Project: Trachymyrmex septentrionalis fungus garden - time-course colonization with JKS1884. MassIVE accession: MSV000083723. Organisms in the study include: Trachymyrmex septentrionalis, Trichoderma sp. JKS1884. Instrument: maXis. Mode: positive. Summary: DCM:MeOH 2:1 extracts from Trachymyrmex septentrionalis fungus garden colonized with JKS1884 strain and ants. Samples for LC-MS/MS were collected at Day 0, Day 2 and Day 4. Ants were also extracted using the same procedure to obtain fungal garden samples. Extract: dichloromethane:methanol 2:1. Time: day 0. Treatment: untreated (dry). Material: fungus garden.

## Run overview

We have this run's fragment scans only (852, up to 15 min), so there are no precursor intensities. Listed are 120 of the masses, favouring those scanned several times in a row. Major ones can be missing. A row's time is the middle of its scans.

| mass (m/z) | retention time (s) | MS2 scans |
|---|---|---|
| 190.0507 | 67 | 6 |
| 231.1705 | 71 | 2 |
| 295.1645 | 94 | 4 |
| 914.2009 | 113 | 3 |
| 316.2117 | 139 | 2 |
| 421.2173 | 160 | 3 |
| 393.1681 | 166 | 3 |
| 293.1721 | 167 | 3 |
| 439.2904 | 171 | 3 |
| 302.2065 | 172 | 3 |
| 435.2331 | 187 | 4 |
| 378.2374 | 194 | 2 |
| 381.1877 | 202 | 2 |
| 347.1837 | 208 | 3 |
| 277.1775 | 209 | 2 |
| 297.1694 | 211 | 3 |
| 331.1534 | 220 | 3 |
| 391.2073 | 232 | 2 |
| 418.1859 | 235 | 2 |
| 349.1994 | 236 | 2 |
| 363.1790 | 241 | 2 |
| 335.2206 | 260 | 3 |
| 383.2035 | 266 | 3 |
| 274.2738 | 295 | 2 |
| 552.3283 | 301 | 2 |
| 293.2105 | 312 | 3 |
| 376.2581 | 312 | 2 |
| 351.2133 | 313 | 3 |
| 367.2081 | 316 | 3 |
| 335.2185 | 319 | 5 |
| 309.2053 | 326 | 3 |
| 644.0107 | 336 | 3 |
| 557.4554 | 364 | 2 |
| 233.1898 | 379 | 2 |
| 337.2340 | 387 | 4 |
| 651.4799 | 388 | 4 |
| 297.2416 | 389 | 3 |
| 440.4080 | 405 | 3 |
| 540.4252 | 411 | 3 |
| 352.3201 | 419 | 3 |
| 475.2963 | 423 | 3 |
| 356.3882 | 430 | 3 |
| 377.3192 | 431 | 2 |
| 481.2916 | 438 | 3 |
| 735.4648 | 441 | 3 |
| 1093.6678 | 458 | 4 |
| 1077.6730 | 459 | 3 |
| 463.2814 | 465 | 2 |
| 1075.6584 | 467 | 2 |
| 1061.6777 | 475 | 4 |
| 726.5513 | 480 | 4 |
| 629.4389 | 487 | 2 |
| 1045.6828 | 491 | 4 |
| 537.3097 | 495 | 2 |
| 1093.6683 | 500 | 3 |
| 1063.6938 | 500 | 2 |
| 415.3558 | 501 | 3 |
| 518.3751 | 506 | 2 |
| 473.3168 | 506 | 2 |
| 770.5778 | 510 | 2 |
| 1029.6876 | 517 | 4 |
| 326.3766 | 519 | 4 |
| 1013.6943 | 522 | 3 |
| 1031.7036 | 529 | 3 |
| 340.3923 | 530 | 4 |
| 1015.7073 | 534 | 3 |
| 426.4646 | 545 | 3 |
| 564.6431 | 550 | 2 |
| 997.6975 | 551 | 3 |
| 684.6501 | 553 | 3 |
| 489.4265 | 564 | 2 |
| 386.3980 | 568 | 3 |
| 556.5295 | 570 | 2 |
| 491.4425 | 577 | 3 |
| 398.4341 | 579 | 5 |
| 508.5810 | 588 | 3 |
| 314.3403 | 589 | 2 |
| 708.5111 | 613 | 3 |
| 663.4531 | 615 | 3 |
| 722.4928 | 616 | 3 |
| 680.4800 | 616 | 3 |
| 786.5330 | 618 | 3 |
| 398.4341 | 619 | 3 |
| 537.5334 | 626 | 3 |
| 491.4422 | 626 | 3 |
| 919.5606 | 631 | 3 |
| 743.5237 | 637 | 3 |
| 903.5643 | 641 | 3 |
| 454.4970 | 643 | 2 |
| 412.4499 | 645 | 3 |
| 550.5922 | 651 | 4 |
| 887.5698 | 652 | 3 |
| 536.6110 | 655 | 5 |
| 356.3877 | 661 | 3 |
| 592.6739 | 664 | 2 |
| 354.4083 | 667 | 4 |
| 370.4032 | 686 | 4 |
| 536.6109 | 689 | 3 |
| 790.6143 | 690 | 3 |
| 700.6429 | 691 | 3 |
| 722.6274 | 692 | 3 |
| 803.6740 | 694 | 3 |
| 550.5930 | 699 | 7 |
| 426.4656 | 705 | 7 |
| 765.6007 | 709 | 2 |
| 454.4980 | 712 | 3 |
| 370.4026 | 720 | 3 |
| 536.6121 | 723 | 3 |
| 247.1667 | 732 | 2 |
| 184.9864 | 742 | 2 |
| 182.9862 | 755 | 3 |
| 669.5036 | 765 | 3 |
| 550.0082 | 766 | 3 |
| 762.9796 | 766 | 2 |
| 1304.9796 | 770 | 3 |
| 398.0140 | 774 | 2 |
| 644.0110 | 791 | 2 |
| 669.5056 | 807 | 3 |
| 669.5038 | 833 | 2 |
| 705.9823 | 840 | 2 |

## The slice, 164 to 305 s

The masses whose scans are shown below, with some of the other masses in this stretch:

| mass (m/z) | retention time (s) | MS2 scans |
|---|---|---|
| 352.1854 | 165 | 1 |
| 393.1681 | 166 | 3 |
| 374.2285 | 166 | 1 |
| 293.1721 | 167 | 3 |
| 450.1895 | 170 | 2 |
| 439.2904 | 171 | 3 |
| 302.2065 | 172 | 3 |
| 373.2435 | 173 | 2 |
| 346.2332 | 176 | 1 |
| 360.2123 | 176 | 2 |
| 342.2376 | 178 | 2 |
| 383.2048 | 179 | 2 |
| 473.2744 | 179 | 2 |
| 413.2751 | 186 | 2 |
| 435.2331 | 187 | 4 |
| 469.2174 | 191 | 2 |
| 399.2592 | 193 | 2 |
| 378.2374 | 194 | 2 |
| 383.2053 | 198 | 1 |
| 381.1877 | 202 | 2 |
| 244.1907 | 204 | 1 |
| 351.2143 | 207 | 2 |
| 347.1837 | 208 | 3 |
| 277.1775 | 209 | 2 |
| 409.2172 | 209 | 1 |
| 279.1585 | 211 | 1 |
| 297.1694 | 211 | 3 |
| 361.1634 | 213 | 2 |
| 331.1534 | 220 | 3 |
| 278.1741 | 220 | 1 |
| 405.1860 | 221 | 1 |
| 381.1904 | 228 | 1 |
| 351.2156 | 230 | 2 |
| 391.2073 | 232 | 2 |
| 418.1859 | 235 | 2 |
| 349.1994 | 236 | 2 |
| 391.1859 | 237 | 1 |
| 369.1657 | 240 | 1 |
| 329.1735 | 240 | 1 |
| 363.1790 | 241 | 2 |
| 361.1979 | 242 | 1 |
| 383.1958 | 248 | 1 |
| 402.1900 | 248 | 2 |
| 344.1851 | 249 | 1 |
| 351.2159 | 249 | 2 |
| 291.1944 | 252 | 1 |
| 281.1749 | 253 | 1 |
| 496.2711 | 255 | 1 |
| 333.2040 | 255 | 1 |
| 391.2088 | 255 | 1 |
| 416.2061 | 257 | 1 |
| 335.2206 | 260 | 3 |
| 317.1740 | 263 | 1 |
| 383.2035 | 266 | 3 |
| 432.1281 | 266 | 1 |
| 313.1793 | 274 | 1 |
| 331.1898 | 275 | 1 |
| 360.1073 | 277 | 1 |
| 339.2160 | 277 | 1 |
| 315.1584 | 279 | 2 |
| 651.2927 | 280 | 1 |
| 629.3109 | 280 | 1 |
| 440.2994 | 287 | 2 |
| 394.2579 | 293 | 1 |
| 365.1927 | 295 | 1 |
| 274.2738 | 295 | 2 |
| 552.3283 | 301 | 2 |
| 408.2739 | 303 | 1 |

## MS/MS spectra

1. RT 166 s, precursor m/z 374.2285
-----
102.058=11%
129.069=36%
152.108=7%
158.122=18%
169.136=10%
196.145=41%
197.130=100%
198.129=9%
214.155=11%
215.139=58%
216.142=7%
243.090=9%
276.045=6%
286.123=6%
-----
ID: C17H32N3O6+; most likely C17H31N3O6 as [M+H]+. No structure assigned. Confidence 0.90.

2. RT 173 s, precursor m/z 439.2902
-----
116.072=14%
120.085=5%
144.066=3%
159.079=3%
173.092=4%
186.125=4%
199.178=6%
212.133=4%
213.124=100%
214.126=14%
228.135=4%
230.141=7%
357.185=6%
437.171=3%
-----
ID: C22H39N4O5+; most likely C22H38N4O5 as [M+H]+. No structure assigned. Confidence 0.94.
Ranked candidates for C22H38N4O5 [M+H]+: CCC(C)C(N)C(=O)NC(CC(C)C)C(=O)N1CCCC1C(=O)N1CCCC1C(=O)O (0.15) | CCC(C)C(NC(=O)C(N)CC(C)C)C(=O)N1CCCC1C(=O)N1CCCC1C(=O)O (in silico) (0.06) | CC(C)CC(N)C(=O)NC(CC(C)C)C(=O)N1CCCC1C(=O)N1CCCC1C(=O)O (in silico) (0.05) | CCC(C)C(N)C(=O)NC(C(=O)N1CCCC1C(=O)N1CCCC1C(=O)O)C(C)CC (in silico) (0.04) | something else (0.70)

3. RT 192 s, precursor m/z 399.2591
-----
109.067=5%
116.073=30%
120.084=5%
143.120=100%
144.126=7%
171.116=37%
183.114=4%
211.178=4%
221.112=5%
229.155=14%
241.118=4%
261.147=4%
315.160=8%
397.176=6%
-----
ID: C19H35N4O5+; most likely C19H34N4O5 as [M+H]+. No structure assigned. Confidence 0.91.

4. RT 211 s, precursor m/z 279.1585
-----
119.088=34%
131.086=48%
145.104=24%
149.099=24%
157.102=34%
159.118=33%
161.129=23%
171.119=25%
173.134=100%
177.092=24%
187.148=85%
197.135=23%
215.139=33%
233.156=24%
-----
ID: C16H23O4+; most likely C16H22O4 as [M+H]+. No structure assigned. Confidence 0.90.

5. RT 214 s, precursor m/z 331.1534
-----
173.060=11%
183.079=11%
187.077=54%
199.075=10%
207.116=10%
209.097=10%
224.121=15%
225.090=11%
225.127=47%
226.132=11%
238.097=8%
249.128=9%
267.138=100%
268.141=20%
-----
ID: C19H23O5+; most likely C19H22O5 as [M+H]+. No structure assigned. Confidence 0.98.

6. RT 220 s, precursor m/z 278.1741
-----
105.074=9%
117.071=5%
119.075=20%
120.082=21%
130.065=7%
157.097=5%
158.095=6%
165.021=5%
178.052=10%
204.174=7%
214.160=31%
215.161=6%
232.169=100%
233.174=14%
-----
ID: Neutral losses: CH2O2 + H2O to 214.160. Tentative composition C16H24NO3+. This scan alone may not settle the call.

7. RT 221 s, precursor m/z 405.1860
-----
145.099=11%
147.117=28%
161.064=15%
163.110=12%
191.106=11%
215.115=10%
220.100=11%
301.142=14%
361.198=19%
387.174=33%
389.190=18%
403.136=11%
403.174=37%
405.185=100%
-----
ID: Neutral losses: CO2 to 361.198. Low-mass fragments fit 147.117 C11H15+.

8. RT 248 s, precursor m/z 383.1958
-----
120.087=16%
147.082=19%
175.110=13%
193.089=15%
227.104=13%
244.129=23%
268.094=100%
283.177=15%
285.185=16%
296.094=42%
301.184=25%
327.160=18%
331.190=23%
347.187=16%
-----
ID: Tentative composition C22H27N2O4+.

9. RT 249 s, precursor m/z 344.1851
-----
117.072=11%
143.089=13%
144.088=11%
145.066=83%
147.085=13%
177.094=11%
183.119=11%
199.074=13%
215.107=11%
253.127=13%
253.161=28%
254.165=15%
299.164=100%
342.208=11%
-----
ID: Composition C20H26NO4+; not identified further. Confidence 0.91.

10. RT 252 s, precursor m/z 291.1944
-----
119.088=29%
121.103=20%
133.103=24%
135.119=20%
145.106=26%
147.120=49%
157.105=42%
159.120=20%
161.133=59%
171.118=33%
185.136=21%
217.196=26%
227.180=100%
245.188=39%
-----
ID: Neutral losses: CH2O2 + H2O to 227.180, C2H2O3 to 217.196. Composition C18H27O3+; not identified further.

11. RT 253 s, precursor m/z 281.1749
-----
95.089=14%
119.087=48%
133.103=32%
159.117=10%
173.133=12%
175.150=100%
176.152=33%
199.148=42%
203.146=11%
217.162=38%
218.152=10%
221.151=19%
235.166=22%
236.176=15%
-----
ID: C16H25O4+; most likely C16H24O4 as [M+H]+. No structure assigned. Confidence 0.93.

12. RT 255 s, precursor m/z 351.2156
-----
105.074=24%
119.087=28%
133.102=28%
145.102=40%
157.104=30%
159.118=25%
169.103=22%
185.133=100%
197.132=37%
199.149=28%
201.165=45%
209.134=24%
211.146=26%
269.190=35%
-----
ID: C20H31O5+; most likely C20H30O5 as [M+H]+. No structure assigned. Confidence 0.94.

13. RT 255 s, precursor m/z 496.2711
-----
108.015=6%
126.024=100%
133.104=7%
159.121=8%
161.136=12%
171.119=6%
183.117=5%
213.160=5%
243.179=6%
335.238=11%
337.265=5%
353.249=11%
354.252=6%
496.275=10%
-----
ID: Tentative composition C26H42NO6S+. This scan alone may not settle the call. Much of the strong signal is not assigned to this ion.

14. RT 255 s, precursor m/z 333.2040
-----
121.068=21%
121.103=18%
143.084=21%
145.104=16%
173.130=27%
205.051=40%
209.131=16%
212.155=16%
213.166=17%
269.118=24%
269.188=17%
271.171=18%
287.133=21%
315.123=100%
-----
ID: Low-mass fragments fit 121.103 C9H13+.

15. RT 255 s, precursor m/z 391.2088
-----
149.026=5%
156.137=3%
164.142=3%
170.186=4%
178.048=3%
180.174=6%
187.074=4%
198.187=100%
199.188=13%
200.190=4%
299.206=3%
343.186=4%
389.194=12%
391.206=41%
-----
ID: Tentative composition C20H32NaO6+. This scan alone may not settle the call. Much of the strong signal is not assigned to this ion.

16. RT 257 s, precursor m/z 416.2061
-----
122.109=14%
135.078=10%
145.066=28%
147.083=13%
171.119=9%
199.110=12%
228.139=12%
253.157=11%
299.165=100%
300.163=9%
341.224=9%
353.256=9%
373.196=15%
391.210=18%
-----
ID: Tentative composition C23H30NO6+. Confidence 0.83.

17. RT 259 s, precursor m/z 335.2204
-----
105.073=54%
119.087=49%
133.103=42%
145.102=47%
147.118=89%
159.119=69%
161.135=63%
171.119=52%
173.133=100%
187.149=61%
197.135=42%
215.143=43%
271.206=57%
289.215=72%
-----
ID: Neutral losses: CH2O2 + H2O to 271.206. C20H31O4+; most likely C20H30O4 as [M+H]+. No structure assigned. Confidence 0.88.
Ranked candidates for C20H30O4 [M+H]+: C=CC1(C)CC(O)C2(CCC3C(C)(C(=O)O)CCCC3(C)C2=O)C1 (0.21) | Agathic acid, C=C1CCC2C(C)(C(=O)O)CCCC2(C)C1CCC(C)=CC(=O)O (0.11) | something else (0.68)

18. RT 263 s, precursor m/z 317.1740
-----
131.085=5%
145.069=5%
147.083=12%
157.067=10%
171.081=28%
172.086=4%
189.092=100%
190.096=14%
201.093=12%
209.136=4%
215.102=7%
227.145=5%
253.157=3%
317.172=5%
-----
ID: C19H25O4+; most likely C19H24O4 as [M+H]+. No structure assigned. This scan alone may not settle the call. Confidence 0.76.

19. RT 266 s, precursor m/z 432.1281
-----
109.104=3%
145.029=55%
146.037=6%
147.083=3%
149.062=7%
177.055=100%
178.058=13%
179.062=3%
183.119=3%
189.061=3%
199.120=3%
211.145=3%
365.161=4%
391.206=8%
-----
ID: Tentative composition C21H22NO9+. Confidence 0.60.

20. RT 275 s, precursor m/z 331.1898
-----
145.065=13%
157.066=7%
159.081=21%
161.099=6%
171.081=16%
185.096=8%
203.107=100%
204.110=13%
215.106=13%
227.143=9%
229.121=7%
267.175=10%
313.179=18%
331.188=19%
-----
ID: Composition C20H27O4+; not identified further. Confidence 1.00. Likely class: Prenol lipids.

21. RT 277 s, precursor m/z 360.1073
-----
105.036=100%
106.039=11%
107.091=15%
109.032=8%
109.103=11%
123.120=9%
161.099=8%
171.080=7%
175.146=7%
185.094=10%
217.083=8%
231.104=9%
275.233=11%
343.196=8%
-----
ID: Unknown.

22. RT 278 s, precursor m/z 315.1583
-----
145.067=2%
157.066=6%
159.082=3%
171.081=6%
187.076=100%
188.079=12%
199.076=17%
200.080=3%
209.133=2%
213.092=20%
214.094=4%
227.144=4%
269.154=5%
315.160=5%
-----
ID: Composition C19H23O4+; not identified further. Confidence 1.00.

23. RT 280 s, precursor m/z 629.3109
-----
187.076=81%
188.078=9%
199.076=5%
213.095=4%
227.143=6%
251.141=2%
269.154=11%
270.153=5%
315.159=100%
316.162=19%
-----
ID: Composition C38H45O8+; not identified further. Confidence 0.94. Likely class: Prenol lipids.

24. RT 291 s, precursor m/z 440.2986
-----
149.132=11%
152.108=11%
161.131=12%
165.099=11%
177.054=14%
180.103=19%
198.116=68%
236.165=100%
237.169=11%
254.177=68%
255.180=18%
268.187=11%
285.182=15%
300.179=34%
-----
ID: Tentative composition C24H42NO6+. The call may need more than this one scan. Confidence 0.61.

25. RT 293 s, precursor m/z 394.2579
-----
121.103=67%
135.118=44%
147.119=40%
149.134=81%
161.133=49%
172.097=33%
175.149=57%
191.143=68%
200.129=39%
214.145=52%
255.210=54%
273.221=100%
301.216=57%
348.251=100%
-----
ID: C22H36NO5+; most likely C22H35NO5 as [M+H]+. No structure assigned. Confidence 0.98.

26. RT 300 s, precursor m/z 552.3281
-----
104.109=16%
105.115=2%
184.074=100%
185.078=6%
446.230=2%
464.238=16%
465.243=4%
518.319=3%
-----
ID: Tentatively the lipid PC 18:1;O (C26H50NO9P, [M+H]+). This scan alone may not settle the call. Confidence 0.54.

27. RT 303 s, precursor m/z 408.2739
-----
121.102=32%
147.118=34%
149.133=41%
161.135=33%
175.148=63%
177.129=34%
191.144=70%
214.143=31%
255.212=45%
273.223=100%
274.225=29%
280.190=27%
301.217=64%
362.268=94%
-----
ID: C23H38NO5+; most likely C23H37NO5 as [M+H]+. No structure assigned. Confidence 0.96.
Ranked candidates for C23H37NO5 [M+H]+: C=C1CCC2C(C)(C(=O)O)CCCC2(C)C1CCC(C)CC(=O)NC(C)C(=O)O (in silico) (0.09) | C=C1CCC2C(C)(C(=O)NC(C)C(=O)O)CCCC2(C)C1CCC(C)CC(=O)O (in silico) (0.03) | something else (0.88)

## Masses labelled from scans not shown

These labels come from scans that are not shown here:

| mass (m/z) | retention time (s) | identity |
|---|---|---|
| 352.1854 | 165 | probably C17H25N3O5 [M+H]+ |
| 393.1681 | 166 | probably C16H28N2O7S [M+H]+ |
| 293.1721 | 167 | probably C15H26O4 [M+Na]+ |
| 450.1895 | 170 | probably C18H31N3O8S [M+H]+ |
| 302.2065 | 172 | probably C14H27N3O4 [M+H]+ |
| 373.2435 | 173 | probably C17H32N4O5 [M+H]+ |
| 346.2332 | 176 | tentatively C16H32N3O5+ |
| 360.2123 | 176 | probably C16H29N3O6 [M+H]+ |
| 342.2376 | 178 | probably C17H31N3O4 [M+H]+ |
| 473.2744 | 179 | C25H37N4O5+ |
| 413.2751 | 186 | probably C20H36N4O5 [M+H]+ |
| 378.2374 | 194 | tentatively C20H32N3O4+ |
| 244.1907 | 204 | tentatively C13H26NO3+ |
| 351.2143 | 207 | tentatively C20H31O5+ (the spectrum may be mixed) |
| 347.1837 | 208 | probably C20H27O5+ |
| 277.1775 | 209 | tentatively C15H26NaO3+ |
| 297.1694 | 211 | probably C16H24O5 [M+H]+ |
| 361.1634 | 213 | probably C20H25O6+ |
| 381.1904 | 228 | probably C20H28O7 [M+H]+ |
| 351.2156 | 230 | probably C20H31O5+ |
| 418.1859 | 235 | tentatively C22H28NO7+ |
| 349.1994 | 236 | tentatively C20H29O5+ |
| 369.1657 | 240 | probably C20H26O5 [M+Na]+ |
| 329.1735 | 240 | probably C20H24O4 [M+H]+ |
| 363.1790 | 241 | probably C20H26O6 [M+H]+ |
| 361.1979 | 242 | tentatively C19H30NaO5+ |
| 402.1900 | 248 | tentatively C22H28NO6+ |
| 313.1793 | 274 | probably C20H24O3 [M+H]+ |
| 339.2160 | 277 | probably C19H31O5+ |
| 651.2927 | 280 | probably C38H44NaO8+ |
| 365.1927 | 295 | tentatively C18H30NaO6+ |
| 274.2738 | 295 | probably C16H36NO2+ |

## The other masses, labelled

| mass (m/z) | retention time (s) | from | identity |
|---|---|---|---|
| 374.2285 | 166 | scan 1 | probably C17H31N3O6 [M+H]+ |
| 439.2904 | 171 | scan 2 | probably C22H38N4O5 [M+H]+ |
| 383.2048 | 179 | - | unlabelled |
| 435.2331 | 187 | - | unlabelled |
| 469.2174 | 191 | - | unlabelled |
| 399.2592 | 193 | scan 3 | probably C19H34N4O5 [M+H]+ |
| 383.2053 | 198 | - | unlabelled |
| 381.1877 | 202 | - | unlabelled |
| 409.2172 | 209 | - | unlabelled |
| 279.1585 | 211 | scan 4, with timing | probably [M+H-H2O]+ of the molecule that gives 297.1694 (C16H24O5) |
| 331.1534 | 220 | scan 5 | probably C19H22O5 [M+H]+ |
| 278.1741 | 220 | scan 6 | tentatively C16H24NO3+ |
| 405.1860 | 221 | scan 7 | unlabelled |
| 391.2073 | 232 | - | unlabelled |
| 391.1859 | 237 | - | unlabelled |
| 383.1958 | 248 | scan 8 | tentatively C22H27N2O4+ |
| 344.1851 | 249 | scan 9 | C20H26NO4+ |
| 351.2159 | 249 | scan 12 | probably C20H30O5 [M+H]+ |
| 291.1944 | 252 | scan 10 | probably C18H27O3+ |
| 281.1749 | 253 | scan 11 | probably C16H24O4 [M+H]+ |
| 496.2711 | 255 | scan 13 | tentatively C26H42NO6S+ (the spectrum may be mixed) |
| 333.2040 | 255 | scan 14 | unlabelled |
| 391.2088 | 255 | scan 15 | tentatively C20H32NaO6+ (the spectrum may be mixed) |
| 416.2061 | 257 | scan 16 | tentatively C23H30NO6+ |
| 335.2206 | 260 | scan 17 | probably C20H30O4 [M+H]+ |
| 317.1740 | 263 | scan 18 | probably C19H24O4 [M+H]+ |
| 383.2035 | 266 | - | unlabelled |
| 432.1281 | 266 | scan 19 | tentatively C21H22NO9+ |
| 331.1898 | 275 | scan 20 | C20H27O4+ |
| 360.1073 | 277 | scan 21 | unlabelled |
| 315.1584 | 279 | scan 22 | C19H23O4+ |
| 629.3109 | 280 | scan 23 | C38H45O8+ |
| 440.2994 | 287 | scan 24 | tentatively C24H42NO6+ |
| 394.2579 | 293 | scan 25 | probably C22H35NO5 [M+H]+ |
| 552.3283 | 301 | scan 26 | tentatively PC 18:1;O, C26H50NO9P [M+H]+ |
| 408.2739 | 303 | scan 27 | probably C23H37NO5 [M+H]+ |

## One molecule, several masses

- At 211 s, 2 masses probably come from one molecule, C16H24O5: 297.1694 [M+H]+ and 279.1585 [M+H-H2O]+.